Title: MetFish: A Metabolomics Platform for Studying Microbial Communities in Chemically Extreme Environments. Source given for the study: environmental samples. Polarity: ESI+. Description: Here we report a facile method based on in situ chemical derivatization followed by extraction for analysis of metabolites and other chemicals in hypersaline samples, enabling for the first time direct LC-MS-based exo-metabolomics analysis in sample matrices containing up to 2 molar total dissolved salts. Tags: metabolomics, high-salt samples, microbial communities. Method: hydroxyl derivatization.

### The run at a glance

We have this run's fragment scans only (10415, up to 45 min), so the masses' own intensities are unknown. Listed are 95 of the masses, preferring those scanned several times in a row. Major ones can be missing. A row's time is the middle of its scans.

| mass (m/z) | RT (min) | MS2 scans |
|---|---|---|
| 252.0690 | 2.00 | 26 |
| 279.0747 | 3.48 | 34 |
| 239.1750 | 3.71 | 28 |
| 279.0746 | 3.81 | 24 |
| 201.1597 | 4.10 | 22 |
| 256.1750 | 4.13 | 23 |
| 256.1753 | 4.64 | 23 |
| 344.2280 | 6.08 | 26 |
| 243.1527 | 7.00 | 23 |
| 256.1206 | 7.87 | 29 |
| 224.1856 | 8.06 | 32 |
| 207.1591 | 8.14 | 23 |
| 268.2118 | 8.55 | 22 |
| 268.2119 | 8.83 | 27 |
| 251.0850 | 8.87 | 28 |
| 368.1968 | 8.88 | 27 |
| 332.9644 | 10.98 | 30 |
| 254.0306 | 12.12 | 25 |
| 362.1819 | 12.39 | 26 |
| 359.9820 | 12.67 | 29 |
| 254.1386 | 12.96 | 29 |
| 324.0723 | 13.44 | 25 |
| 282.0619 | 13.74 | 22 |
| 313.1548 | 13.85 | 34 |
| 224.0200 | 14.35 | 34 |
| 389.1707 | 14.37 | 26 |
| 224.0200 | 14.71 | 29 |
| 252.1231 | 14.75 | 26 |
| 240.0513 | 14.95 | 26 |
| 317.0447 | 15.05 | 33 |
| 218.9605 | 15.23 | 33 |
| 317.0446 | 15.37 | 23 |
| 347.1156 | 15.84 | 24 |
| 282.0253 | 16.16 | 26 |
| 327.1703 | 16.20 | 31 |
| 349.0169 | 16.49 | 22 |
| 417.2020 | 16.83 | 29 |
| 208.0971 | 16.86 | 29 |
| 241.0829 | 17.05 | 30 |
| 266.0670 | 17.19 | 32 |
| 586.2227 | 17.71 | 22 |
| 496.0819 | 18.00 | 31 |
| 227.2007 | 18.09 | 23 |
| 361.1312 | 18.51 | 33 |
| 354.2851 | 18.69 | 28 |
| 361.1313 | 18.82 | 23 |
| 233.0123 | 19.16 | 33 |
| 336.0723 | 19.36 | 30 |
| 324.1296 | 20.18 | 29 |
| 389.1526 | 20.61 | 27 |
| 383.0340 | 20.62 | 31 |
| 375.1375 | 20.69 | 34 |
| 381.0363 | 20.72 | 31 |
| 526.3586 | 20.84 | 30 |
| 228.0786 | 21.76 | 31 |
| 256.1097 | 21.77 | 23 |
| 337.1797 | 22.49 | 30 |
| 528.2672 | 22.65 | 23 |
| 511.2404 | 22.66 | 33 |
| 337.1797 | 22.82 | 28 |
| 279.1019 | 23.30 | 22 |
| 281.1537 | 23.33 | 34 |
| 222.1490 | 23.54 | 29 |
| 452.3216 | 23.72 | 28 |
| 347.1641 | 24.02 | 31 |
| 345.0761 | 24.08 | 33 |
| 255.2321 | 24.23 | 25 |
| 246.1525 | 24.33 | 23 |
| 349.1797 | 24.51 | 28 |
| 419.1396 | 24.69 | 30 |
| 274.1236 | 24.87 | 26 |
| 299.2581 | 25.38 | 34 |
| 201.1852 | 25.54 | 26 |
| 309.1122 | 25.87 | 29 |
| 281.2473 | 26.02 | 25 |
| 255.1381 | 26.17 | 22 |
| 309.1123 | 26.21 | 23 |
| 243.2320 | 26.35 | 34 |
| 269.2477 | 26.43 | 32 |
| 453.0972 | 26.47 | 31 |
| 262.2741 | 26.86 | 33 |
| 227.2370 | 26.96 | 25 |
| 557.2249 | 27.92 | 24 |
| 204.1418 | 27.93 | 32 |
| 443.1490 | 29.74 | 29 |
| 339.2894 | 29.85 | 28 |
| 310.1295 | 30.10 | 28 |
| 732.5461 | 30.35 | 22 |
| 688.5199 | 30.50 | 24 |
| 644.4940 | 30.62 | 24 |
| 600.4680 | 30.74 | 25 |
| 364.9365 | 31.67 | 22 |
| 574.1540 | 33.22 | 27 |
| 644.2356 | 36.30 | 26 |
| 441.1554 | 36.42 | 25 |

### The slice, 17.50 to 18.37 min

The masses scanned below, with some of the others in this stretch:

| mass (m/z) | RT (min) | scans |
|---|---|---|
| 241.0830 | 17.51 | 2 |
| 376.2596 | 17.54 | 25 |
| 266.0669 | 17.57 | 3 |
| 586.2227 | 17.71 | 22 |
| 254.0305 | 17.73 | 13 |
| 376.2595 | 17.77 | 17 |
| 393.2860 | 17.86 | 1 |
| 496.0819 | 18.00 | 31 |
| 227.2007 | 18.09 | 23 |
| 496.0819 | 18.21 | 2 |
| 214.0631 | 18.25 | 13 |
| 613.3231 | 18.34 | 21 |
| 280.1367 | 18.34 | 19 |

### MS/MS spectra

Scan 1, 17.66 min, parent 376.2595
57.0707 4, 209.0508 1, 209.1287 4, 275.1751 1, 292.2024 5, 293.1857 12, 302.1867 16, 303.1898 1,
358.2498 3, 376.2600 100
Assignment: Composition C21H34N3O3+; not identified further.

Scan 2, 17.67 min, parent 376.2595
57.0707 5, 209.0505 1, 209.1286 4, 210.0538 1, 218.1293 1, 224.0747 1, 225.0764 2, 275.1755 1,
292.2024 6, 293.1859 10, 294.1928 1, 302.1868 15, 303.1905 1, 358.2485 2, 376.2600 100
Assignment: Composition C21H34N3O3+; not identified further.

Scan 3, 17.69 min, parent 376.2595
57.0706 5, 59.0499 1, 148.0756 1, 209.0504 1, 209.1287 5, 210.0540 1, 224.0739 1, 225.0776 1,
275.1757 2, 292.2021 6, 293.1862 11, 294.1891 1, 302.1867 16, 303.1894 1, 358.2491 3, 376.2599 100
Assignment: Composition C21H34N3O3+; not identified further.

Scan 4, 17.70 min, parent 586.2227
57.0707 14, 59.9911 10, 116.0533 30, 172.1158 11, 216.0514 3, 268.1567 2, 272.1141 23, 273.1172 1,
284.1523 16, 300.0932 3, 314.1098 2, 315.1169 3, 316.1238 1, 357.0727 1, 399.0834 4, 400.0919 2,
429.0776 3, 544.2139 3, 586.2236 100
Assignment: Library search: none. Formula: undetermined. Neutral losses: C2H2O to 544.2139. Small ions: 57.0707 C4H9+.

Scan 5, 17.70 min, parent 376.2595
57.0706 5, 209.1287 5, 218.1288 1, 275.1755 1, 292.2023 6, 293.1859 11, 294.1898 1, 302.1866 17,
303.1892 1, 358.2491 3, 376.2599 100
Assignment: Composition C21H34N3O3+; not identified further.

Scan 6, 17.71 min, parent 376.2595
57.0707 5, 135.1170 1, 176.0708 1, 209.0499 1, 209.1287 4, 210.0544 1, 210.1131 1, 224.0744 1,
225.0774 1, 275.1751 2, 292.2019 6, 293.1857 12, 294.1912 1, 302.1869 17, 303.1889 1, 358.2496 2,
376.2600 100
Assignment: Best ion formula, uncertain: C21H34N3O3+. The call may need more than this one scan. Confidence 0.65.
Ranked candidates for C21H33N3O3 [M+H]+:
- 24% CC(C)(C)C(=O)Nc1cc(NC(=O)C(C)(C)C)cc(NC(=O)C(C)(C)C)c1
- 5% CC(C)CC(=O)N1CCC(Oc2nc(C(C)C)nc3c2CCOCC3)CC1
- 71% not listed
Peaks:
- m/z 376.2600 C21H34N3O3+ (precursor)
- m/z 358.2496 C21H32N3O2+ (loss of H2O)
- m/z 302.1869 C17H24N3O2+ (loss of C4H10O)
- m/z 210.1131 C11H16NO3+
- m/z 209.1287 C11H17N2O2+
- m/z 176.0708 C10H10NO2+
- m/z 135.1170 C10H15+
- m/z 57.0707 C4H9+

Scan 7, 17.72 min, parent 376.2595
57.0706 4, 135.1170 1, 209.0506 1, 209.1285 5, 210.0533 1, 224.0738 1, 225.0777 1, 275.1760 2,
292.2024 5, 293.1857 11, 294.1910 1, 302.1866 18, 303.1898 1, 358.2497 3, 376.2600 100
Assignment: Composition C21H34N3O3+; not identified further.

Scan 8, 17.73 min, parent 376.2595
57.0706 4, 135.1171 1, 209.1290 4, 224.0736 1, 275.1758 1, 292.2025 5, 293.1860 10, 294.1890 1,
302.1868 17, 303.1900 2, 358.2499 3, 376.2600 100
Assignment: Composition C21H34N3O3+; not identified further.

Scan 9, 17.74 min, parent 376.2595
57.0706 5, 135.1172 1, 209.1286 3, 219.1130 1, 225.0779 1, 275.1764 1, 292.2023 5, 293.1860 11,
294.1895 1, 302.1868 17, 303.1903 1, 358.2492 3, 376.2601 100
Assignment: Composition C21H34N3O3+; not identified further.

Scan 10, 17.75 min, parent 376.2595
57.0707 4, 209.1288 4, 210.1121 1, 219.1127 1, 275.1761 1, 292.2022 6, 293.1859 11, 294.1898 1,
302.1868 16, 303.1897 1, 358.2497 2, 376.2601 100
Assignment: Composition C21H34N3O3+; not identified further.

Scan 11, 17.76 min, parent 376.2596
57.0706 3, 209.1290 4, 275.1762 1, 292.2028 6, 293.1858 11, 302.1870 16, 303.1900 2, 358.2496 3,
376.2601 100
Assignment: Likely CC(C)(C)C(=O)Nc1cc(NC(=O)C(C)(C)C)cc(NC(=O)C(C)(C)C)c1 (C21H33N3O3, [M+H]+). Confidence 0.76.
Ranked candidates for C21H33N3O3 [M+H]+:
- 76% CC(C)(C)C(=O)Nc1cc(NC(=O)C(C)(C)C)cc(NC(=O)C(C)(C)C)c1
- 24% not listed
Peaks:
- m/z 376.2601 C21H34N3O3+ (precursor)
- m/z 358.2496 C21H32N3O2+ (loss of H2O)
- m/z 302.1870 C17H24N3O2+ (loss of C4H10O)
- m/z 292.2028 C16H26N3O2+ (loss of C5H8O)
- m/z 275.1762 C16H23N2O2+
- m/z 209.1290 C11H17N2O2+
- m/z 57.0706 C4H9+

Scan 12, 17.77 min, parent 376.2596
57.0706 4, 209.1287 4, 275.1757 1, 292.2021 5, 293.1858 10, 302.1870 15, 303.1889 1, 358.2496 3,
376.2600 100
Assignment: Likely CC(C)(C)C(=O)Nc1cc(NC(=O)C(C)(C)C)cc(NC(=O)C(C)(C)C)c1 (C21H33N3O3, [M+H]+). Confidence 0.76.
Ranked candidates for C21H33N3O3 [M+H]+:
- 76% CC(C)(C)C(=O)Nc1cc(NC(=O)C(C)(C)C)cc(NC(=O)C(C)(C)C)c1
- 24% not listed
Peaks:
- m/z 376.2600 C21H34N3O3+ (precursor)
- m/z 358.2496 C21H32N3O2+ (loss of H2O)
- m/z 302.1870 C17H24N3O2+ (loss of C4H10O)
- m/z 209.1287 C11H17N2O2+
- m/z 57.0706 C4H9+

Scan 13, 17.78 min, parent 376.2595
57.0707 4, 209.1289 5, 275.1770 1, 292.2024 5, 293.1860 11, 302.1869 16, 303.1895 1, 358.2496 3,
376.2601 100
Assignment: Likely CC(C)(C)C(=O)Nc1cc(NC(=O)C(C)(C)C)cc(NC(=O)C(C)(C)C)c1 (C21H33N3O3, [M+H]+). Confidence 0.76.
Ranked candidates for C21H33N3O3 [M+H]+:
- 76% CC(C)(C)C(=O)Nc1cc(NC(=O)C(C)(C)C)cc(NC(=O)C(C)(C)C)c1
- 24% not listed
Peaks:
- m/z 376.2601 C21H34N3O3+ (precursor)
- m/z 358.2496 C21H32N3O2+ (loss of H2O)
- m/z 302.1869 C17H24N3O2+ (loss of C4H10O)
- m/z 275.1770 C16H23N2O2+
- m/z 209.1289 C11H17N2O2+
- m/z 57.0707 C4H9+

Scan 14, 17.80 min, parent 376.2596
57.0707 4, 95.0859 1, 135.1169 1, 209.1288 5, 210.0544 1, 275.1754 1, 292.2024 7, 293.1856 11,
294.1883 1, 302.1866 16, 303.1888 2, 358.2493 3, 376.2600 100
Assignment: Composition C21H34N3O3+; not identified further.

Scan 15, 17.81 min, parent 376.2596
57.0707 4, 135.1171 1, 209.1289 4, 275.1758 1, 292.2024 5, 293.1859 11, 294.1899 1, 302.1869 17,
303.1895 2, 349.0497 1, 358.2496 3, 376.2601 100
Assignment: Likely CC(C)(C)C(=O)Nc1cc(NC(=O)C(C)(C)C)cc(NC(=O)C(C)(C)C)c1 (C21H33N3O3, [M+H]+). Confidence 0.76. Likely class: Benzene and substituted derivatives.
Ranked candidates for C21H33N3O3 [M+H]+:
- 76% CC(C)(C)C(=O)Nc1cc(NC(=O)C(C)(C)C)cc(NC(=O)C(C)(C)C)c1
- 24% not listed
Peaks:
- m/z 376.2601 C21H34N3O3+ (precursor)
- m/z 358.2496 C21H32N3O2+ (loss of H2O)
- m/z 302.1869 C17H24N3O2+ (loss of C4H10O)
- m/z 275.1758 C16H23N2O2+
- m/z 209.1289 C11H17N2O2+
- m/z 135.1171 C10H15+
- m/z 57.0707 C4H9+

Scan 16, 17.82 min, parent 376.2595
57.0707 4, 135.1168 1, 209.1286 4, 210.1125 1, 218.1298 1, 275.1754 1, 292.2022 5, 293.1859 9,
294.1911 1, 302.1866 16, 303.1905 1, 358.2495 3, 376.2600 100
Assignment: Composition C21H34N3O3+; not identified further.

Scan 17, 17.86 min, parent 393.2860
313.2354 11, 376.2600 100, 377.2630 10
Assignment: Composition C21H37N4O3+; not identified further.

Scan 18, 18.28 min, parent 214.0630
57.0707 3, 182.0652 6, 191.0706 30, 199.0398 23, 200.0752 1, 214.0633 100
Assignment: Best ion formula, uncertain: C10H13ClNO2+. This scan alone may not settle the call.

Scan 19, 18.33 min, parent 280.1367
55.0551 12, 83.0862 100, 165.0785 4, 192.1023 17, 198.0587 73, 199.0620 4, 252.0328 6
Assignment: Best ion formula, uncertain: C15H22NO2S+. Confidence 0.67.
Peaks:
- m/z 198.0587 C9H12NO2S+ (loss of C6H10)
- m/z 192.1023 C11H14NO2+ (loss of C4H8S)
- m/z 83.0862 C6H11+
- m/z 55.0551 C4H7+

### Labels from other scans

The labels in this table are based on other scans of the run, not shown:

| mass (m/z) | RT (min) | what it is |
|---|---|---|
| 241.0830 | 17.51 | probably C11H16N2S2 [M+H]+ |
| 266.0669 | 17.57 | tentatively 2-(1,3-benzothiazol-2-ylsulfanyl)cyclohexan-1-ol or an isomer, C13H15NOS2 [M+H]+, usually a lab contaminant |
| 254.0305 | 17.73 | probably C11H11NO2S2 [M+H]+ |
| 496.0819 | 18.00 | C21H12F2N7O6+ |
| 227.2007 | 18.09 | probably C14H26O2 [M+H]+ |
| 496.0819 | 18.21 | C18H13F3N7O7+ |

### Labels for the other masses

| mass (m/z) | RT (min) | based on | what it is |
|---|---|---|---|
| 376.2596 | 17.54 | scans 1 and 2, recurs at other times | probably C21H34N3O3+ (perhaps background, or a peak's tail) |
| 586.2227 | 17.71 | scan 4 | unknown |
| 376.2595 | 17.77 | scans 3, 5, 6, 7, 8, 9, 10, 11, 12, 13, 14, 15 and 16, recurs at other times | likely CC(C)(C)C(=O)Nc1cc(NC(=O)C(C)(C)C)cc(NC(=O)C(C)(C)C)c1, C21H33N3O3 [M+H]+, usually a lab contaminant (perhaps background, or a peak's tail) |
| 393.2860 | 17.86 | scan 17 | probably C21H37N4O3+ |
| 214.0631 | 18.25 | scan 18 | tentatively C10H13ClNO2+ |
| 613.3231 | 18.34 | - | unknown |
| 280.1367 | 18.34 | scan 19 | tentatively C15H22NO2S+ |